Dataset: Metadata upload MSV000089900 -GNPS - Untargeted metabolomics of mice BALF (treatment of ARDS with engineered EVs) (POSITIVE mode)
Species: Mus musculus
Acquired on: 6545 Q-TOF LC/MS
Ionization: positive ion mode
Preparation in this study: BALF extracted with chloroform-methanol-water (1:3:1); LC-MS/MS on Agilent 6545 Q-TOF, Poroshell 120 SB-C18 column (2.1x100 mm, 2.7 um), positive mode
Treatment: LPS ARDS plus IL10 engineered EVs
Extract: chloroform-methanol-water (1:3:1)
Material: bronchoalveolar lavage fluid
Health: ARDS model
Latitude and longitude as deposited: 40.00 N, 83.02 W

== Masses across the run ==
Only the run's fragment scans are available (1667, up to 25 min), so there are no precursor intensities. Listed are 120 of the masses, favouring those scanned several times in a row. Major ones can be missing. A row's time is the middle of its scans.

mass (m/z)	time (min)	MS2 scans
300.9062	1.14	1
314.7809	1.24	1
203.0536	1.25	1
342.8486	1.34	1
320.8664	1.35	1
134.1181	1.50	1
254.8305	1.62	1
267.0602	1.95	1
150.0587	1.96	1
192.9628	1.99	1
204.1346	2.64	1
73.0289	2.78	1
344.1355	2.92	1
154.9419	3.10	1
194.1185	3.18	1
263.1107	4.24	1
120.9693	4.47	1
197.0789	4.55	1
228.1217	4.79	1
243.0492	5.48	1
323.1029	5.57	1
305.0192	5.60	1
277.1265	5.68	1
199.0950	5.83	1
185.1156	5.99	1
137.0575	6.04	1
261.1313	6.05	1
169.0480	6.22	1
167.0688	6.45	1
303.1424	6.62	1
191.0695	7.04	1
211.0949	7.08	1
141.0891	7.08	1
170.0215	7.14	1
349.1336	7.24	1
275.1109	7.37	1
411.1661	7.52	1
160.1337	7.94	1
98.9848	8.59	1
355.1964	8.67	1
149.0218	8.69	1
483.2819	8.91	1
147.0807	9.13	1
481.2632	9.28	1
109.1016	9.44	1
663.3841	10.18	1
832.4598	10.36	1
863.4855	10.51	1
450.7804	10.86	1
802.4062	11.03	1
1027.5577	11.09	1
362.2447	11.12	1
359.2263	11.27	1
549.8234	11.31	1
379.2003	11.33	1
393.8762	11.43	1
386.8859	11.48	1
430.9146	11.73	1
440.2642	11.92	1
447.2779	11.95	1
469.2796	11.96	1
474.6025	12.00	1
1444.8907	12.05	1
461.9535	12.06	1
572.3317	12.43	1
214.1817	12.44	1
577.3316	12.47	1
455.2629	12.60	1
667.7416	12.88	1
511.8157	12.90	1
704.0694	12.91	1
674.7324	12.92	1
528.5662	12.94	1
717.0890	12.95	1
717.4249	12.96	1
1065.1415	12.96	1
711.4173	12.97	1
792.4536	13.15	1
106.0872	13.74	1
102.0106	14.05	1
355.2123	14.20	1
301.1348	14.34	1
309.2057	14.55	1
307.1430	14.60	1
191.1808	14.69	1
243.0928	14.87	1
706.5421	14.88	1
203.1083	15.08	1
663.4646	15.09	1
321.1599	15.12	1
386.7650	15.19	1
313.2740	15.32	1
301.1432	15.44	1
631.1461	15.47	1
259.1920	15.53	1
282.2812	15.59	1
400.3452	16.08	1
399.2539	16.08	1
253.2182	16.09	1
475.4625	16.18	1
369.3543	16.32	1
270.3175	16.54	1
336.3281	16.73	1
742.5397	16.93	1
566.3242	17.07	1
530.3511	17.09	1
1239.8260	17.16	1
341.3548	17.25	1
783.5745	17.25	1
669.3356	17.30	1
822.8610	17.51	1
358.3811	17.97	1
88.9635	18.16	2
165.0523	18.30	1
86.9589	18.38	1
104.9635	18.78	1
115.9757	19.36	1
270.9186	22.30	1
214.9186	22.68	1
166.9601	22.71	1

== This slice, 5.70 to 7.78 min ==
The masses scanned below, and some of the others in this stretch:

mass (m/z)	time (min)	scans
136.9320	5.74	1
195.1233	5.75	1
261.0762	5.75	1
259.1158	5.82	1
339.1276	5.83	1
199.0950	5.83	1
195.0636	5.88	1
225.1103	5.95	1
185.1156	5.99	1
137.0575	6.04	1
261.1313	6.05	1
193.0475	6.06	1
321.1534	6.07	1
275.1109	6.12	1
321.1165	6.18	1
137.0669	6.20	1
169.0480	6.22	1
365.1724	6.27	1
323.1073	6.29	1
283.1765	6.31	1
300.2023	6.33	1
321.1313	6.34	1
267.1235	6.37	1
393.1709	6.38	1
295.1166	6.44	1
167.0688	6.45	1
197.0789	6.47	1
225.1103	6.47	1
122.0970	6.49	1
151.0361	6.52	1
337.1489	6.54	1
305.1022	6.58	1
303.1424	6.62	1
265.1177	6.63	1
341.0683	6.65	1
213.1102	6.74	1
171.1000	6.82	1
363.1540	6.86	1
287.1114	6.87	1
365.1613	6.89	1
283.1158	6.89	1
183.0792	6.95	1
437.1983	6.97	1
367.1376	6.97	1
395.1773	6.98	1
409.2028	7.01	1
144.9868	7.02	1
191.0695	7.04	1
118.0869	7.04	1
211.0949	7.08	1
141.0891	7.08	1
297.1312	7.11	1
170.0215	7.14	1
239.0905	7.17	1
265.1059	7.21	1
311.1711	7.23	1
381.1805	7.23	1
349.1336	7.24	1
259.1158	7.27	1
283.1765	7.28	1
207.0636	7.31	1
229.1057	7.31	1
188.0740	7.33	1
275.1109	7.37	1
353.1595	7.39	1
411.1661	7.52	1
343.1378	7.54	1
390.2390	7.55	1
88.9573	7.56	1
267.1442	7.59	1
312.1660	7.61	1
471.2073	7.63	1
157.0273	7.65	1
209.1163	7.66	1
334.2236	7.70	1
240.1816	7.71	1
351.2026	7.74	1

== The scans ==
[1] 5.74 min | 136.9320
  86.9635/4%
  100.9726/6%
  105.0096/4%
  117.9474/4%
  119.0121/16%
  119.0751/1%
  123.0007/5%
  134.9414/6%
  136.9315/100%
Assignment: Reads as inorganic or metal-containing ion. A better scan would help confirm this. Estimated probability 0.77.

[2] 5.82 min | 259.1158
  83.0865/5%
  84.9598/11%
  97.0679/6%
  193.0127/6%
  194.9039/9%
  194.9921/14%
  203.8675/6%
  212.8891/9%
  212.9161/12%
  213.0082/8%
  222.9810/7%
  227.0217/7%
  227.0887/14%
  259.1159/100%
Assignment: Losses from the precursor: CH4O to 227.0887. Formula: undetermined. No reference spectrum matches.

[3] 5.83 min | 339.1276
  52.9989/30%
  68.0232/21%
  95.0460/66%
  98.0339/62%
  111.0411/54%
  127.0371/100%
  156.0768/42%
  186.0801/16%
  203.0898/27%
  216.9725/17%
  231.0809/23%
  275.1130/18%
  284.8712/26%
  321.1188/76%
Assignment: Losses from the precursor: H2O to 321.1188, CH2O2 + H2O to 275.1130. Formula: undetermined. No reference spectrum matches.

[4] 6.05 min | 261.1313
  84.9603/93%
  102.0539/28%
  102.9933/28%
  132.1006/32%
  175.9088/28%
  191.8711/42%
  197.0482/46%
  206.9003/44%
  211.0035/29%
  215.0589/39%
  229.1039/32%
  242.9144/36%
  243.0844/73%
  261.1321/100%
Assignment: Losses from the precursor: CH4O to 229.1039. Formula: undetermined. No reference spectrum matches.

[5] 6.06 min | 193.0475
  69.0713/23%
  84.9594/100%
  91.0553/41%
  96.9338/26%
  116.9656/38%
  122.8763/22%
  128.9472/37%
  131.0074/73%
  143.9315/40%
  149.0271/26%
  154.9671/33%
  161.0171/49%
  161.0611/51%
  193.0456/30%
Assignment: Formula: undetermined. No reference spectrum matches.

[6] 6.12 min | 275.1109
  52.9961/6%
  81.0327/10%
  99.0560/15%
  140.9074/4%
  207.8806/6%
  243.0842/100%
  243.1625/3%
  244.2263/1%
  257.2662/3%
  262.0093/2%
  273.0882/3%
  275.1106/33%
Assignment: Losses from the precursor: CH4O to 243.0842. Formula: undetermined. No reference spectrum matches.

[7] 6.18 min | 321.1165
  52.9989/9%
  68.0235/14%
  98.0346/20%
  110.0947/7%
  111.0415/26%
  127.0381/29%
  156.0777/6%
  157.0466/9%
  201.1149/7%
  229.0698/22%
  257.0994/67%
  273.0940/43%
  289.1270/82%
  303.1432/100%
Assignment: Losses from the precursor: CH2O2 + H2O to 257.0994. Formula: undetermined. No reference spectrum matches.

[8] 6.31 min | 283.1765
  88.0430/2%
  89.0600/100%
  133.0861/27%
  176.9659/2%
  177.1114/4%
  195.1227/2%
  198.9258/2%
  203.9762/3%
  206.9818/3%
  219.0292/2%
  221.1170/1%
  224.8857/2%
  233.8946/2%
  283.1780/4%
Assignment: [M+H]+ of C12H26O7, probably Hexaethylene glycol, OCCOCCOCCOCCOCCOCCO. Estimated probability 0.81. Likely class: Organooxygen compounds.
Fragment ions:
89.0600 C4H9O2+ from *CCOCCO
133.0861 C6H13O3+ from *CCOCCOCCO
283.1780 C12H27O7+ (precursor)
Candidates for C12H26O7 [M+H]+, with the chance of each:
0.81 Hexaethylene glycol, OCCOCCOCCOCCOCCOCCO
0.19 none of these

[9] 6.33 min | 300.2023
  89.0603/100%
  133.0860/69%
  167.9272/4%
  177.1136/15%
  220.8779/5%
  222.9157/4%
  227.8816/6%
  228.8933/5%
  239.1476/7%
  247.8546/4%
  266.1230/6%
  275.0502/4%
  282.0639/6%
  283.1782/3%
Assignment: Elutes with scan 8, and together they fit one molecule, C12H26O7, as [M+H]+ there and [M+NH4]+ here. Tentatively Hexaethylene glycol, OCCOCCOCCOCCOCCOCCO (C12H26O7, [M+NH4]+). This ion alone may not settle the call. Estimated probability 0.52.
Fragment ions:
89.0603 C4H9O2+
133.0860 C6H13O3+

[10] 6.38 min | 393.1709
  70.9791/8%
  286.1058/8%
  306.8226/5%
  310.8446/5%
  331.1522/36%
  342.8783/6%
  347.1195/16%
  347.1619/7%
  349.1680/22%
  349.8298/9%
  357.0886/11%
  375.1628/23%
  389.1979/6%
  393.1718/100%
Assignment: Ranked ion formulas (unconfirmed): C16H29N2O7S+, score 0.24. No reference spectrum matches.

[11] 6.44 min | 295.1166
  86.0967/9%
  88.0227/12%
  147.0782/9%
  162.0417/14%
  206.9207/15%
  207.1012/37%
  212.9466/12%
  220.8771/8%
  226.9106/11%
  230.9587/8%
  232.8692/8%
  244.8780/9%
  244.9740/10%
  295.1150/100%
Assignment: Formula: undetermined. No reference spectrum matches.

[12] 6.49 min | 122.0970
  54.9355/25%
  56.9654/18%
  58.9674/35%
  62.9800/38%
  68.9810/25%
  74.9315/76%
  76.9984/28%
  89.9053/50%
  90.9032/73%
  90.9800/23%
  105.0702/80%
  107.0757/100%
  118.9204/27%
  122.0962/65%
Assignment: Best ion formula, uncertain: C8H12N+. Much of the strong signal is not assigned to this ion.

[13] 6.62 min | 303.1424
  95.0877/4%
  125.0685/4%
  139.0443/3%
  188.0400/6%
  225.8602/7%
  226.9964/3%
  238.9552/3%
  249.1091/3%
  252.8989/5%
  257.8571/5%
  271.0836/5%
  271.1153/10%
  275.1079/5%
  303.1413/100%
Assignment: Losses from the precursor: CH4O to 271.1153, 3 H2O to 249.1091. Formula: undetermined. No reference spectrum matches.

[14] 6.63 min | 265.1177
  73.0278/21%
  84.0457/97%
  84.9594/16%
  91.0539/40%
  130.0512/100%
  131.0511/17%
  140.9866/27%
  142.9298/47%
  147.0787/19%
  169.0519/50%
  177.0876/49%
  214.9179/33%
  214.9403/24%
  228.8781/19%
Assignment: Tentatively Phenylacetylglutamine, NC(=O)CCC(NC(=O)Cc1ccccc1)C(=O)O (C13H16N2O4, [M+H]+). Estimated probability 0.56. Likely class: Carboxylic acids and derivatives.
Fragment ions:
73.0278 C3H5O2+
84.0457 C4H6NO+
91.0539 C7H7+
130.0512 C5H8NO3+
131.0511 C9H7O+
177.0876 C6H13N2O4+ loss of C7H4
Candidates for C13H16N2O4 [M+H]+, with the chance of each:
0.56 Phenylacetylglutamine, NC(=O)CCC(NC(=O)Cc1ccccc1)C(=O)O
0.44 none of these

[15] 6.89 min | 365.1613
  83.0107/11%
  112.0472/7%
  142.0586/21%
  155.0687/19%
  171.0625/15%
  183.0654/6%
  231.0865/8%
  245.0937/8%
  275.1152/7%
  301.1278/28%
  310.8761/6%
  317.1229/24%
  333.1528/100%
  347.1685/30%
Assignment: Best ion formula, uncertain: C19H25O7+. This spectrum alone may not be enough to confirm it.

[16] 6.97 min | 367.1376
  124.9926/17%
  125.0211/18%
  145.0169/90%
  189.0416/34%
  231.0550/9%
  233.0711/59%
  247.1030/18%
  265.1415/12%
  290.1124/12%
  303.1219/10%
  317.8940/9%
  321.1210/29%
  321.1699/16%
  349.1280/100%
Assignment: Best ion formula, uncertain: C18H23O8+. This spectrum alone may not be enough to confirm it. Much of the strong signal is not assigned to this ion.

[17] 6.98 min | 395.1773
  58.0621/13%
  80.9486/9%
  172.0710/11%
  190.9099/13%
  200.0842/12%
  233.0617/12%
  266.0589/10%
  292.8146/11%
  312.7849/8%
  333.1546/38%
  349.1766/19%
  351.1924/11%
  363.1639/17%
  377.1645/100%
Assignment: Best ion formula, uncertain: C26H23N2O2+. Estimated probability 0.53.
Fragment ions:
233.0617 C16H9O2+
377.1645 C26H21N2O+ loss of H2O

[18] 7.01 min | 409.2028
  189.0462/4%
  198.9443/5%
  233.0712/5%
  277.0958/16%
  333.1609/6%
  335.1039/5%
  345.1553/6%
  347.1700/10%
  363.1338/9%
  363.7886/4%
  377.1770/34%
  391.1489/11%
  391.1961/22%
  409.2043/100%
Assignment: Losses from the precursor: CH4O to 377.1770. Formula: undetermined. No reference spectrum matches.

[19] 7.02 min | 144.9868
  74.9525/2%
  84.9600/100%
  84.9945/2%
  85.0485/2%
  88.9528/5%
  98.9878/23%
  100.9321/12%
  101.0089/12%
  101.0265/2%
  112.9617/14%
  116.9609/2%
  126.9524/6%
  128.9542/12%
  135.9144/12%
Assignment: Reads as inorganic or metal-containing ion. Estimated probability 0.80.

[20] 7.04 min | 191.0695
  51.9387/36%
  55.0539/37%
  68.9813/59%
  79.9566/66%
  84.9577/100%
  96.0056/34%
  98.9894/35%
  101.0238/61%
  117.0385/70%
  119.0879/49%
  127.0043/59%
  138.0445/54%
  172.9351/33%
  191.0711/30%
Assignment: Formula: undetermined. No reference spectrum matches.

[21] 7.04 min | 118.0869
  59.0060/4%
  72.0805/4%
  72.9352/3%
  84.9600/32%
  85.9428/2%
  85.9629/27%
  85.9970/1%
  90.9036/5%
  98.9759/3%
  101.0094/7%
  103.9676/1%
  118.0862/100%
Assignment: Best ion formula, uncertain: C5H12NO2+.

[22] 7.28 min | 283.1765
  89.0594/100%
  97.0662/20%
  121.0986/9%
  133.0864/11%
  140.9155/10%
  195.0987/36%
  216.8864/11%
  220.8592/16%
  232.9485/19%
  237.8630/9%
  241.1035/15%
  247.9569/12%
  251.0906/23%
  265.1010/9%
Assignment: Tentatively Hexaethylene glycol, OCCOCCOCCOCCOCCOCCO (C12H26O7, [M+H]+).

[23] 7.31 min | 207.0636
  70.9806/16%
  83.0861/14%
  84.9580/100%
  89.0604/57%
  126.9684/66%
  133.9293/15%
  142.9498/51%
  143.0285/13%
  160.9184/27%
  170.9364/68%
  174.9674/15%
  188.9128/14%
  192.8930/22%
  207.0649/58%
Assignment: Formula: undetermined. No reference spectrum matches.

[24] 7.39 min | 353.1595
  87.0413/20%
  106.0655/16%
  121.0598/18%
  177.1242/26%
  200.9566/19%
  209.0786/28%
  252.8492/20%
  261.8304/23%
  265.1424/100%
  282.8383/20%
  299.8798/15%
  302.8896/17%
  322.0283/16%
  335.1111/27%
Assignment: Losses from the precursor: C6H8O6 to 177.1242. Formula: undetermined. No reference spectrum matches.

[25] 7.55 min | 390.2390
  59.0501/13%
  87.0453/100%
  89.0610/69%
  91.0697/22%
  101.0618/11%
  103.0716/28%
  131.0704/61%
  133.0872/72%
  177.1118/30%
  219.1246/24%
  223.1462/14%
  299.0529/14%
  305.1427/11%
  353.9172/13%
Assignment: Formula: undetermined. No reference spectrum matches.

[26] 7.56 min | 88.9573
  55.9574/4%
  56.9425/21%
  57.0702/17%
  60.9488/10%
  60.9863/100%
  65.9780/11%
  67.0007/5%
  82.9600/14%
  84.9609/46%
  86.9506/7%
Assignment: Reads as inorganic or metal-containing ion. Estimated probability 0.80.

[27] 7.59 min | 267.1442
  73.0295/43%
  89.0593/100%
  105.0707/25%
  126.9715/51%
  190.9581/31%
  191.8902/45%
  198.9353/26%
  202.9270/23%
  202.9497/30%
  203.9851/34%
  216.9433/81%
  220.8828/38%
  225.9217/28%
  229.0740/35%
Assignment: Formula: undetermined. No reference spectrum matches.

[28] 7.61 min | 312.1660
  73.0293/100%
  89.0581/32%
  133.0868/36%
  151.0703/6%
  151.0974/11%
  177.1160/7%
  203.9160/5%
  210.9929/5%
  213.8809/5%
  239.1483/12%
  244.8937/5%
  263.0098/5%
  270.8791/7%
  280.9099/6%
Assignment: Composition C12H26NO8+; not identified further. Estimated probability 0.95. Likely class: Carboxylic acids and derivatives. A better scan would help confirm this.
Fragment ions:
73.0293 C3H5O2+
133.0868 C6H13O3+
151.0974 C6H15O4+
239.1483 C10H23O6+ loss of C2H3NO2
Candidates for C12H22O8 [M+NH4]+, with the chance of each:
0.16 O=COCCOCCOCCOCCOCCOC=O (in silico)
0.84 none of these

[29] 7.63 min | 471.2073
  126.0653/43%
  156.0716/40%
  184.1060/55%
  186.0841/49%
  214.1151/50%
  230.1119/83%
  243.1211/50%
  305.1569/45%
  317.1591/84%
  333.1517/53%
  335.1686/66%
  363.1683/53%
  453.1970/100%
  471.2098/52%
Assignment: Losses from the precursor: H2O to 453.1970. Formula: undetermined. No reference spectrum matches.

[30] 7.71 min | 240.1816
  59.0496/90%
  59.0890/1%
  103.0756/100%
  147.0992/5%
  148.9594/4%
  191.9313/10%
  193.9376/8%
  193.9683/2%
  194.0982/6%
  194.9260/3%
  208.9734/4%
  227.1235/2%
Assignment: [M+NH4]+ of C10H22O5, probably Tetraglyme, COCCOCCOCCOCCOC. A better scan would help confirm this. Estimated probability 0.89.
Fragment ions:
59.0496 C3H7O+
103.0756 C5H11O2+ from *CCOCCOC
Candidates for C10H22O5 [M+NH4]+, with the chance of each:
0.89 Tetraglyme, COCCOCCOCCOCCOC
0.11 none of these

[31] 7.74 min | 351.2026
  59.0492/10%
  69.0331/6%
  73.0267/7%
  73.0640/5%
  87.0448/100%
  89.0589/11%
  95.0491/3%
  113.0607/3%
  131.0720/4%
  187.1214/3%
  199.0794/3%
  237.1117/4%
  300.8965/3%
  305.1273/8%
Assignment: Ion C16H31O8+, likely [M+H]+ of C16H30O8; structure open. Estimated probability 0.83.
Fragment ions:
59.0492 C3H7O+
69.0331 C4H5O+
73.0640 C4H9O+
87.0448 C4H7O2+
89.0589 C4H9O2+
237.1117 C13H17O4+

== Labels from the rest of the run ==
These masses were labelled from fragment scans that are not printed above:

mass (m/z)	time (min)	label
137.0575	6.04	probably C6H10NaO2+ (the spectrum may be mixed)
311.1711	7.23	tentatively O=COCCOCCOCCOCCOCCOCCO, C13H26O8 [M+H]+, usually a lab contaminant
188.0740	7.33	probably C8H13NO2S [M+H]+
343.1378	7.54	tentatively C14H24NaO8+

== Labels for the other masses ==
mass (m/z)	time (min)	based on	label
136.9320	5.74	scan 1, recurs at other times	probably an inorganic or metal-containing ion (perhaps background, or a peak's tail)
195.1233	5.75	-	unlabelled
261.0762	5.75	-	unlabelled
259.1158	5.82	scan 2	unlabelled
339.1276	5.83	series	probably a PEG-type polymer or detergent, one of a series 44.026 Da apart in neutral mass
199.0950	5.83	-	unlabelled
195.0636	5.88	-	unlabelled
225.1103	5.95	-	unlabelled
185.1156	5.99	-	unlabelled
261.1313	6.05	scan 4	unlabelled
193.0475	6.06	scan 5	unlabelled
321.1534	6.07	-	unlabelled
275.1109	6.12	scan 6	unlabelled
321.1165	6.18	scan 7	unlabelled
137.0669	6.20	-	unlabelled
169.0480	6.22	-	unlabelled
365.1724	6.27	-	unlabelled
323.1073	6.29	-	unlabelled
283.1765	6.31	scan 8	likely Hexaethylene glycol, C12H26O7 [M+H]+, usually a lab contaminant
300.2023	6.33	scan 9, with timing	probably [M+NH4]+ of the molecule that gives 283.1765 (likely Hexaethylene glycol), usually a lab contaminant
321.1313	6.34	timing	probably [M+K]+ of the molecule that gives 283.1765 (likely Hexaethylene glycol), usually a lab contaminant
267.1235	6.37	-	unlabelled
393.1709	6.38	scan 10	unlabelled
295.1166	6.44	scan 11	unlabelled
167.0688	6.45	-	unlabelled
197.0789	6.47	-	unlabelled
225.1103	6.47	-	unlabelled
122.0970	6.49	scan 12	tentatively C8H12N+ (the spectrum may be mixed)
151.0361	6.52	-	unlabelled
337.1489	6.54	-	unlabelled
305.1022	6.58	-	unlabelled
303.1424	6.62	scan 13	unlabelled
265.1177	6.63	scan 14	tentatively Phenylacetylglutamine, C13H16N2O4 [M+H]+
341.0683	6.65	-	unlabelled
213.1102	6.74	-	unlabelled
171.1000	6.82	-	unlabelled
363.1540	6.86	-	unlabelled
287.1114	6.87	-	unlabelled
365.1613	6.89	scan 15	tentatively C19H25O7+
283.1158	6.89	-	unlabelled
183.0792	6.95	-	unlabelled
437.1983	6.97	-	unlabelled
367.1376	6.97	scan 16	tentatively C18H23O8+ (the spectrum may be mixed)
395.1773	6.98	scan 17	tentatively C26H23N2O2+
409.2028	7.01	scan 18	unlabelled
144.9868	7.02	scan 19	probably an inorganic or metal-containing ion
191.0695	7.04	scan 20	unlabelled
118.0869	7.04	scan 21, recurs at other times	tentatively C5H12NO2+ (perhaps background, or a peak's tail)
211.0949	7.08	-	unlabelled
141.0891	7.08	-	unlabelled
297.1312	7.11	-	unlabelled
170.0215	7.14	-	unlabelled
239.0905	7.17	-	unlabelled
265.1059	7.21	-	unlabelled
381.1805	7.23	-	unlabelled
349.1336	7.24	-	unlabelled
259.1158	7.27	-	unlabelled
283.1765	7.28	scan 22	tentatively Hexaethylene glycol, C12H26O7 [M+H]+, usually a lab contaminant
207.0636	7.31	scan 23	unlabelled
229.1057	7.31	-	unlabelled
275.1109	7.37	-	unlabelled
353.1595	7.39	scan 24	unlabelled
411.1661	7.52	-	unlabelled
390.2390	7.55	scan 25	unlabelled
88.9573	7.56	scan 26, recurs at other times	probably an inorganic or metal-containing ion (perhaps background, or a peak's tail)
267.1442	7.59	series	probably a PEG-type polymer or detergent, one of a series 44.026 Da apart in neutral mass
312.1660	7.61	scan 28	probably C12H26NO8+
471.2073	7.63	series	probably a PEG-type polymer or detergent, one of a series 44.026 Da apart in neutral mass
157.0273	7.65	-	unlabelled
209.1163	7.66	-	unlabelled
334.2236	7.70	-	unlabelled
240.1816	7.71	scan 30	likely Tetraglyme, C10H22O5 [M+NH4]+, usually a lab contaminant
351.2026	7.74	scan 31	probably C16H30O8 [M+H]+

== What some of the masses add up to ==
- At 6.31 min, 3 masses probably come from one molecule, likely Hexaethylene glycol (C12H26O7), usually a lab contaminant: 283.1765 [M+H]+, 300.2023 [M+NH4]+ and 321.1313 [M+K]+.